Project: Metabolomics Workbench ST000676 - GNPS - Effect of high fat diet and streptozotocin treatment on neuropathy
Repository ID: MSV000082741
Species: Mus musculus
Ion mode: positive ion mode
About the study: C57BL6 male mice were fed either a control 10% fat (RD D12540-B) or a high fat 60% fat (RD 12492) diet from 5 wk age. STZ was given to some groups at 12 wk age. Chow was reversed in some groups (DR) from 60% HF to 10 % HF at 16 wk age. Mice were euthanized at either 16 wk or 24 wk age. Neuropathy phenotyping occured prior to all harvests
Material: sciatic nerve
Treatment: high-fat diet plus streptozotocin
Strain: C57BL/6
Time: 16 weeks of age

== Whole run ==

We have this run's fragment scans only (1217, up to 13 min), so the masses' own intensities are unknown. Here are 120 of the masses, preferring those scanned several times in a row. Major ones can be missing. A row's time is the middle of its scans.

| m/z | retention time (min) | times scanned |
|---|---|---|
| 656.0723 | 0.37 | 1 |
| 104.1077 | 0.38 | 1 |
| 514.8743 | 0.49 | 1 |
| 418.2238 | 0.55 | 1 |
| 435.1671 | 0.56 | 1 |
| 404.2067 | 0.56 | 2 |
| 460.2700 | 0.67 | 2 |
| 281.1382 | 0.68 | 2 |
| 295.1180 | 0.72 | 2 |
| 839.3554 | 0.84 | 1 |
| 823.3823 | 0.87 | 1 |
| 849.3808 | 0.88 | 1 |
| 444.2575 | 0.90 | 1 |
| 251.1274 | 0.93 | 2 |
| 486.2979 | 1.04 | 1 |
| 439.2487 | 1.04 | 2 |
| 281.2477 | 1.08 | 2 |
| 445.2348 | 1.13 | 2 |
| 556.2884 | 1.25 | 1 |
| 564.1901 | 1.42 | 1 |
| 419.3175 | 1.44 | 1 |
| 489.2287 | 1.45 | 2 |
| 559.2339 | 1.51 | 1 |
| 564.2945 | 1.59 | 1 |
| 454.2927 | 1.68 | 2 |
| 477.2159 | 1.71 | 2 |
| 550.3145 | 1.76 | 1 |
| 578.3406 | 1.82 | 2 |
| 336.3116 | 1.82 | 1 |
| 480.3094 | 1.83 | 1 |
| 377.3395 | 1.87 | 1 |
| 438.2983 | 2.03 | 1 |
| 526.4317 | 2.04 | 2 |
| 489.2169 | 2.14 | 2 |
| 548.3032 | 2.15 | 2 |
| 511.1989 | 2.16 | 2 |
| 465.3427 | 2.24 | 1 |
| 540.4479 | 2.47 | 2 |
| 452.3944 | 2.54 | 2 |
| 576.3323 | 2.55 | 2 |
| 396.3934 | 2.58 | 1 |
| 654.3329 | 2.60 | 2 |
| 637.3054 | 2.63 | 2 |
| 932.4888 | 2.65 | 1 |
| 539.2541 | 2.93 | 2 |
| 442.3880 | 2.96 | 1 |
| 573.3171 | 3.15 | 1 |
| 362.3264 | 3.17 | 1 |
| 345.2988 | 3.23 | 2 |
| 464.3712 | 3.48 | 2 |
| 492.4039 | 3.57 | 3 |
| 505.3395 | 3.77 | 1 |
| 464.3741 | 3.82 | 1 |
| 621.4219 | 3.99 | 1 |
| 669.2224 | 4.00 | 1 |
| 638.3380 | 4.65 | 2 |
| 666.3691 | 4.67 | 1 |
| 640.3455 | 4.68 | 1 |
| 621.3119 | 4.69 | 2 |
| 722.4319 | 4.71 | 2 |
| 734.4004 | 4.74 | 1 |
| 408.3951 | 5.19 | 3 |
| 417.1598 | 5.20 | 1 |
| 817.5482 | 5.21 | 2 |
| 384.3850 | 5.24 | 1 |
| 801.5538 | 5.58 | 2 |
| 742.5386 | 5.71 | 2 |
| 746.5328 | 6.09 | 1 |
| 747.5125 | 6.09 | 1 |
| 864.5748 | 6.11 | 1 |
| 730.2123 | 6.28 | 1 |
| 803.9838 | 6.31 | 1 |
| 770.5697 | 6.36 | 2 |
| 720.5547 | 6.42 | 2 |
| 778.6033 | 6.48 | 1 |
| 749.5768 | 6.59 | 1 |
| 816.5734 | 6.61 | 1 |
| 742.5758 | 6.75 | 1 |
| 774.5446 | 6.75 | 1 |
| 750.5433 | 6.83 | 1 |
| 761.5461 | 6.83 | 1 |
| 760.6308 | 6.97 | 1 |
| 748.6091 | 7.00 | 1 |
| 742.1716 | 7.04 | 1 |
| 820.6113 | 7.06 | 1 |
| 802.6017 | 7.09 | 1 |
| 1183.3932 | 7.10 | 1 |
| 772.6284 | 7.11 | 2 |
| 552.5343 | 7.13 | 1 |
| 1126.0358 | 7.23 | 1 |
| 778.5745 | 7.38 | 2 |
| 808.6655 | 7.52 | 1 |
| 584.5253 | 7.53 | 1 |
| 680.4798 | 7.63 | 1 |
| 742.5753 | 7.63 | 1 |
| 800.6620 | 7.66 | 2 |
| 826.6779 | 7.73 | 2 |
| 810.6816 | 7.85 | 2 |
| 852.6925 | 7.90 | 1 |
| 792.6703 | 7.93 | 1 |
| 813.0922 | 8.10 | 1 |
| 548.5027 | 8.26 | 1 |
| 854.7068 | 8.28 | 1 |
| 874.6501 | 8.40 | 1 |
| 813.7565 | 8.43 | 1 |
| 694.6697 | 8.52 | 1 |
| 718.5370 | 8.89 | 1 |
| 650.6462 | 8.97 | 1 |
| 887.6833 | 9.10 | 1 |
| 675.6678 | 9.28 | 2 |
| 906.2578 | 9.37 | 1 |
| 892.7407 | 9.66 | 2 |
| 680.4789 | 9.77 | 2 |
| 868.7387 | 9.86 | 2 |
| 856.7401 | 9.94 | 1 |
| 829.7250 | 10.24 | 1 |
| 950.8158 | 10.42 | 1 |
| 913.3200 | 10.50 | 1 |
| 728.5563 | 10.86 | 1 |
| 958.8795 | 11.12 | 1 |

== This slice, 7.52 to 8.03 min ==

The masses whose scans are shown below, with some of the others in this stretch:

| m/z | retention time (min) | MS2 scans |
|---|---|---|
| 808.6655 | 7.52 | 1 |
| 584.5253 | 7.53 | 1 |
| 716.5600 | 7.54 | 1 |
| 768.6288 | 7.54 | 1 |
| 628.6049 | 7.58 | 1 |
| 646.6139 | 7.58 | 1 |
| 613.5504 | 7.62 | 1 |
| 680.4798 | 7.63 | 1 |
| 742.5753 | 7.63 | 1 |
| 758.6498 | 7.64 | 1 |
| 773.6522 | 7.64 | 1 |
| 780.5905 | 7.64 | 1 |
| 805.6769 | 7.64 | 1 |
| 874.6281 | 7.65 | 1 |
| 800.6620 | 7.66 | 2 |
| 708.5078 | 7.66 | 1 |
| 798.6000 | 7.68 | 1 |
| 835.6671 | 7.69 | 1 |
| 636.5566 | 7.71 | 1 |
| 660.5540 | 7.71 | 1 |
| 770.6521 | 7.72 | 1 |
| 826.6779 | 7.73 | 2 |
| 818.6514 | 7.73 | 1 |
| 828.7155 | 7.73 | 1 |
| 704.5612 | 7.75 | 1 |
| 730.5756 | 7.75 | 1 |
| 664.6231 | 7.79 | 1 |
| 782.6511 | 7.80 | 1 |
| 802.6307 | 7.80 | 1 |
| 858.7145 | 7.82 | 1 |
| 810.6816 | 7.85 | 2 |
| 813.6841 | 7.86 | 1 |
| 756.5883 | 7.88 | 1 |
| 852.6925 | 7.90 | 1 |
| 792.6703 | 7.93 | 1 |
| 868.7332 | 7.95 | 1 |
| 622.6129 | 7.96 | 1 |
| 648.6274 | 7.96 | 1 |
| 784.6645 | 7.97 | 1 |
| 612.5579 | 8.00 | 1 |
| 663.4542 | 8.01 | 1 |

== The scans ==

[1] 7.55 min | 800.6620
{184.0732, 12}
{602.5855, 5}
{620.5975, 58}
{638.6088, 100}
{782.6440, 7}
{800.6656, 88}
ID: Likely the lipid HexCer 40:1;O3 (C46H89NO9, [M+H]+).
Annotated peaks: 602.5855: C40H76NO2+; 620.5975: C40H78NO3+; 638.6088: C40H80NO4+; 782.6440: C46H88NO8+; 800.6656: precursor

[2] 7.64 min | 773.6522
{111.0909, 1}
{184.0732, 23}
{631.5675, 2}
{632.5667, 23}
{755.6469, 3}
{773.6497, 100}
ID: sphingomyelin; SM 39:1;O2; C44H89N2O6P; [M+H]+. Only the total of carbons and double bonds is known.
Annotated peaks: 184.0732: C5H15NO4P+; 773.6497: precursor

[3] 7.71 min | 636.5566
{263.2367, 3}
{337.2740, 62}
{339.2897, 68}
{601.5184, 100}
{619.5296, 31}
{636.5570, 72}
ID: Lipid: DG 18:1_18:2 (C39H70O5, [M+NH4]+).
Annotated peaks: 337.2740: C21H37O3+; 339.2897: C21H39O3+; 601.5184: C39H69O4+; 619.5296: C39H71O5+; 636.5570: precursor

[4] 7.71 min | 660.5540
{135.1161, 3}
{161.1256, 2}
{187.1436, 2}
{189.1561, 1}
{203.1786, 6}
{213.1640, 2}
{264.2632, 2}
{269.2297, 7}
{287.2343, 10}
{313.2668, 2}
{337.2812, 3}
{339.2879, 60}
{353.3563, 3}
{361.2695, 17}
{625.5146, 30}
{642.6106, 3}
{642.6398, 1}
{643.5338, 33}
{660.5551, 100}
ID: Fragments are those of a diacylglycerol. Mass fits DG 18:1_20:4, C41H70O5, as [M+NH4]+.
Annotated peaks: 135.1161: C10H15+; 203.1786: C15H23+; 339.2879: C21H39O3+; 625.5146: C41H69O4+; 660.5551: precursor

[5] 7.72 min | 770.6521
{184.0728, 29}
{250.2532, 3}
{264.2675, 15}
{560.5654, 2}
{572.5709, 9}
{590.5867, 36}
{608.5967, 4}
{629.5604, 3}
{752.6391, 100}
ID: C45H88NO8+; most likely C45H87NO8 as [M+H]+. No structure assigned. Class: Sphingolipids.
Annotated peaks: 264.2675: C18H34N+; 590.5867: C39H76NO2+; 608.5967: C39H78NO3+; 752.6391: C45H86NO7+

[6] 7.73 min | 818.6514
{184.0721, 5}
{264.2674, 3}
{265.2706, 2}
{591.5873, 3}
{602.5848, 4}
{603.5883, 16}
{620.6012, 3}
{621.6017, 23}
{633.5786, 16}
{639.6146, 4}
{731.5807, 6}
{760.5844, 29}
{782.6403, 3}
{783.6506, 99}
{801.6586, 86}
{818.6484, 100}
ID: Ion formula probably C47H89NNaO8+. This ion alone may not settle the call.

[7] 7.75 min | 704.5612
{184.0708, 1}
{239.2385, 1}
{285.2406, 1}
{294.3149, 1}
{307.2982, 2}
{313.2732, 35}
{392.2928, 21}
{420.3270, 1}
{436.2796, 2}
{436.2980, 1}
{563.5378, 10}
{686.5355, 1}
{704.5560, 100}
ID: C39H79NO7P+; most likely C39H78NO7P as [M+H]+. No structure assigned. Class: Glycerophospholipids.
Annotated peaks: 307.2982: C21H39O+; 313.2732: C19H37O3+; 392.2928: C20H43NO4P+; 436.2796: C21H43NO6P+; 563.5378: C37H71O3+; 704.5560: precursor

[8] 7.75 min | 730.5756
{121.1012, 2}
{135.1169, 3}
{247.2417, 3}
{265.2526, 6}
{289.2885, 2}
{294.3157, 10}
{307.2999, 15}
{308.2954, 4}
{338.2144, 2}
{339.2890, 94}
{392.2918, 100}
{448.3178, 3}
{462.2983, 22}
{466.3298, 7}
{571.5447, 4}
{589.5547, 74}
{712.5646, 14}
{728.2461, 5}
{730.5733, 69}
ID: C41H81NO7P+; most likely C41H80NO7P as [M+H]+. No structure assigned. Class: Glycerophospholipids.
Annotated peaks: 265.2526: C18H33O+; 294.3157: C20H40N+; 307.2999: C21H39O+; 339.2890: C21H39O3+; 462.2983: C23H45NO6P+; 466.3298: C23H49NO6P+; 589.5547: C39H73O3+; 712.5646: C41H79NO6P+; 730.5733: precursor

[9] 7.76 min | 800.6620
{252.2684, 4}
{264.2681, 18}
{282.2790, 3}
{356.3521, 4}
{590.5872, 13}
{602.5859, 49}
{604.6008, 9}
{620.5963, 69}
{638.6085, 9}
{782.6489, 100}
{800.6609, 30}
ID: C46H90NO9+; most likely C46H89NO9 as [M+H]+. No structure assigned. Class: Fatty Acyls.
Annotated peaks: 252.2684: C17H34N+; 264.2681: C18H34N+; 590.5872: C39H76NO2+; 602.5859: C40H76NO2+; 604.6008: C40H78NO2+; 620.5963: C40H78NO3+; 638.6085: C40H80NO4+; 782.6489: C46H88NO8+; 800.6609: precursor

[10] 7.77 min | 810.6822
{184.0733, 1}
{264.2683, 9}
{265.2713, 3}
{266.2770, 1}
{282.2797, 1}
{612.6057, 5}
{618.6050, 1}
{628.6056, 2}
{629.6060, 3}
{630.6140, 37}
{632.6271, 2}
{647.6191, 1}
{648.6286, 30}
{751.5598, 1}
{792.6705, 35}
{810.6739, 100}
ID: A weak lead: HexCer 42:2;O2, C48H91NO8, [M+H]+.
Annotated peaks: 264.2683: C18H34N+; 612.6057: C42H78NO+; 628.6056: C42H78NO2+; 629.6060: C39H81O5+; 630.6140: C42H80NO2+; 648.6286: C42H82NO3+; 792.6705: C48H90NO7+; 810.6739: precursor

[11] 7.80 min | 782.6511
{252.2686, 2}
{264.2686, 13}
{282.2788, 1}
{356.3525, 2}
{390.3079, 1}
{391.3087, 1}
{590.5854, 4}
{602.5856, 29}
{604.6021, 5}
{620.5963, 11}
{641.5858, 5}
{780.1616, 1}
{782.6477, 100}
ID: Fragments are those of a hexosylceramide. Mass fits HexCer 18:1;O2/22:1, C46H87NO8, as [M+H]+.
Annotated peaks: 252.2686: C17H34N+; 264.2686: C18H34N+; 356.3525: C22H46NO2+; 590.5854: C39H76NO2+; 602.5856: C40H76NO2+; 604.6021: C40H78NO2+; 620.5963: C40H78NO3+; 641.5858: C43H77O3+; 782.6477: precursor

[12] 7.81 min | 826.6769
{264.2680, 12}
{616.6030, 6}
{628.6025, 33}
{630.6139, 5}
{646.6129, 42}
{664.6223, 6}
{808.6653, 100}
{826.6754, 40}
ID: C48H92NO9+; most likely C48H91NO9 as [M+H]+. No structure assigned.
Annotated peaks: 264.2680: C18H34N+; 616.6030: C41H78NO2+; 628.6025: C42H78NO2+; 630.6139: C42H80NO2+; 646.6129: C42H80NO3+; 664.6223: C42H82NO4+; 808.6653: C48H90NO8+; 826.6754: precursor

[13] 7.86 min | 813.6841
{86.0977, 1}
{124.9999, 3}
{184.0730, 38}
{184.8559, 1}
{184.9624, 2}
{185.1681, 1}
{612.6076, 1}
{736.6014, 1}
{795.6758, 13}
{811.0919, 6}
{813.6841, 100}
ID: Lipid: SM 42:2;O2 (C47H93N2O6P, [M+H]+).
Annotated peaks: 124.9999: C2H6O4P+; 184.0730: C5H15NO4P+; 795.6758: C47H92N2O5P+; 813.6841: precursor

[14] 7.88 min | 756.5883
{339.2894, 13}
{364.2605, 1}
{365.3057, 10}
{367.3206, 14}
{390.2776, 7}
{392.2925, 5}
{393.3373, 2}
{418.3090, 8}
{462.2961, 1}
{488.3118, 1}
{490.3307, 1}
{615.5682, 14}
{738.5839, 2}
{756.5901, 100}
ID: C43H83NO7P+; most likely C43H82NO7P as [M+H]+. No structure assigned.
Annotated peaks: 339.2894: C21H39O3+; 365.3057: C23H41O3+; 367.3206: C23H43O3+; 393.3373: C25H45O3+; 418.3090: C22H45NO4P+; 462.2961: C23H45NO6P+; 488.3118: C25H47NO6P+; 490.3307: C25H49NO6P+; 615.5682: C41H75O3+; 756.5901: precursor

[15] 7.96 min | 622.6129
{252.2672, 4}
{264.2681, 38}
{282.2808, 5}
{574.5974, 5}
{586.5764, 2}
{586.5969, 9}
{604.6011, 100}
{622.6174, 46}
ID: Cer 18:1;O2/22:0, C40H79NO3, [M+H]+; ceramide by its class-specific fragments.
Annotated peaks: 264.2681: C18H34N+; 604.6011: C40H78NO2+; 622.6174: precursor

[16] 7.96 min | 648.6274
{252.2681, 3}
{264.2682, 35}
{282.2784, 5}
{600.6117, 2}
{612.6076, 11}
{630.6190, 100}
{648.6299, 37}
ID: Lipid: Cer 18:1;O2/24:1 (C42H81NO3, [M+H]+).
Annotated peaks: 264.2682: C18H34N+; 282.2784: C18H36NO+; 612.6076: C42H78NO+; 630.6190: C42H80NO2+; 648.6299: precursor

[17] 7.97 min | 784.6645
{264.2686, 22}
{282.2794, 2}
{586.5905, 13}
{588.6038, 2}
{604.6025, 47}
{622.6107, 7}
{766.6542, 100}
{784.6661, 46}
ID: C46H90NO8+; most likely C46H89NO8 as [M+H]+. No structure assigned.
Annotated peaks: 264.2686: C18H34N+; 586.5905: C40H76NO+; 604.6025: C40H78NO2+; 622.6107: C40H80NO3+; 766.6542: C46H88NO7+; 784.6661: precursor

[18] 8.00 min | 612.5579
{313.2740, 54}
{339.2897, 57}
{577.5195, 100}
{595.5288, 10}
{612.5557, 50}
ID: The fragments point to diacylglycerol: DG 16:0_18:1, C37H70O5, [M+NH4]+.
Annotated peaks: 313.2740: C19H37O3+; 339.2897: C21H39O3+; 577.5195: C37H69O4+; 595.5288: C37H71O5+; 612.5557: precursor

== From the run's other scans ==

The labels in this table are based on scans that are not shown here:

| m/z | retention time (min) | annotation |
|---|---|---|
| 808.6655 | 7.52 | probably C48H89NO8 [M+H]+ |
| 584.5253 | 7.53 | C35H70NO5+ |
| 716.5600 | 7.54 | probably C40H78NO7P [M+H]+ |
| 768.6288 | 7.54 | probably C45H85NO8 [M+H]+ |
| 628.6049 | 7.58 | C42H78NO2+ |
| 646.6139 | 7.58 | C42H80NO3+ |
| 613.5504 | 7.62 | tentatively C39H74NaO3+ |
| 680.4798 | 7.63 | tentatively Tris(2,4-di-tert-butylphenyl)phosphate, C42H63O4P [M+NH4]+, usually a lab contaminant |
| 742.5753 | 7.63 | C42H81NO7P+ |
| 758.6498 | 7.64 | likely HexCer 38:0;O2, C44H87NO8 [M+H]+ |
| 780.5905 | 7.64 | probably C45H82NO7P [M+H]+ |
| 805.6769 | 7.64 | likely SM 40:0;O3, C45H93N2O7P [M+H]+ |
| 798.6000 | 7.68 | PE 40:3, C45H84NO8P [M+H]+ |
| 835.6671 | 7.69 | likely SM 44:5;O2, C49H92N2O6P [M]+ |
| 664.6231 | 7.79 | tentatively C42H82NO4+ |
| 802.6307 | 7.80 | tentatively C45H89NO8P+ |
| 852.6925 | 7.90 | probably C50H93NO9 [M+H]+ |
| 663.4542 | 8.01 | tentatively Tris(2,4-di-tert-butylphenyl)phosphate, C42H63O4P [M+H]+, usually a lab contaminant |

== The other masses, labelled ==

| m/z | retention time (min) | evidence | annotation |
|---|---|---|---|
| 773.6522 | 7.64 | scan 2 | SM 39:1;O2, C44H89N2O6P [M+H]+ |
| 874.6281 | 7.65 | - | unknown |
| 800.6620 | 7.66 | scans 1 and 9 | likely HexCer 40:1;O3, C46H89NO9 [M+H]+ |
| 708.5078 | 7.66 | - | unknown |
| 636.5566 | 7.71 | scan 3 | DG 18:1_18:2, C39H70O5 [M+NH4]+ |
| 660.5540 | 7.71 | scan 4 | DG 18:1_20:4, C41H70O5 [M+NH4]+ |
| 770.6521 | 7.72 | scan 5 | probably C45H87NO8 [M+H]+ |
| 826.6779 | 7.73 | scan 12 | probably C48H91NO9 [M+H]+ |
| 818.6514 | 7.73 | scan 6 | tentatively C47H89NNaO8+ |
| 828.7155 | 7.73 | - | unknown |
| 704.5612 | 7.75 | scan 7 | probably C39H78NO7P [M+H]+ |
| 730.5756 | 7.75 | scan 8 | probably C41H80NO7P [M+H]+ |
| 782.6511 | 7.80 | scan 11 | HexCer 18:1;O2/22:1, C46H87NO8 [M+H]+ |
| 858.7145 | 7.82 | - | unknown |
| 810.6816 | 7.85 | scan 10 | tentatively HexCer 42:2;O2, C48H91NO8 [M+H]+ |
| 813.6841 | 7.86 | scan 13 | SM 42:2;O2, C47H93N2O6P [M+H]+ |
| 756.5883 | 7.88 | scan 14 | probably C43H82NO7P [M+H]+ |
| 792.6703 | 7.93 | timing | probably [M+H-H2O]+ of the molecule that gives 810.6816 (tentatively HexCer 42:2;O2) |
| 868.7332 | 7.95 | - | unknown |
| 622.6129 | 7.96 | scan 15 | Cer 18:1;O2/22:0, C40H79NO3 [M+H]+ |
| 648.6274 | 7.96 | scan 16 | Cer 18:1;O2/24:1, C42H81NO3 [M+H]+ |
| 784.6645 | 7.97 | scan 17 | probably C46H89NO8 [M+H]+ |
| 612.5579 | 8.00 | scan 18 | DG 16:0_18:1, C37H70O5 [M+NH4]+ |

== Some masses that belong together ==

- At 7.85 min, 2 masses probably come from one molecule, tentatively HexCer 42:2;O2 (C48H91NO8): 810.6816 [M+H]+ and 792.6703 [M+H-H2O]+.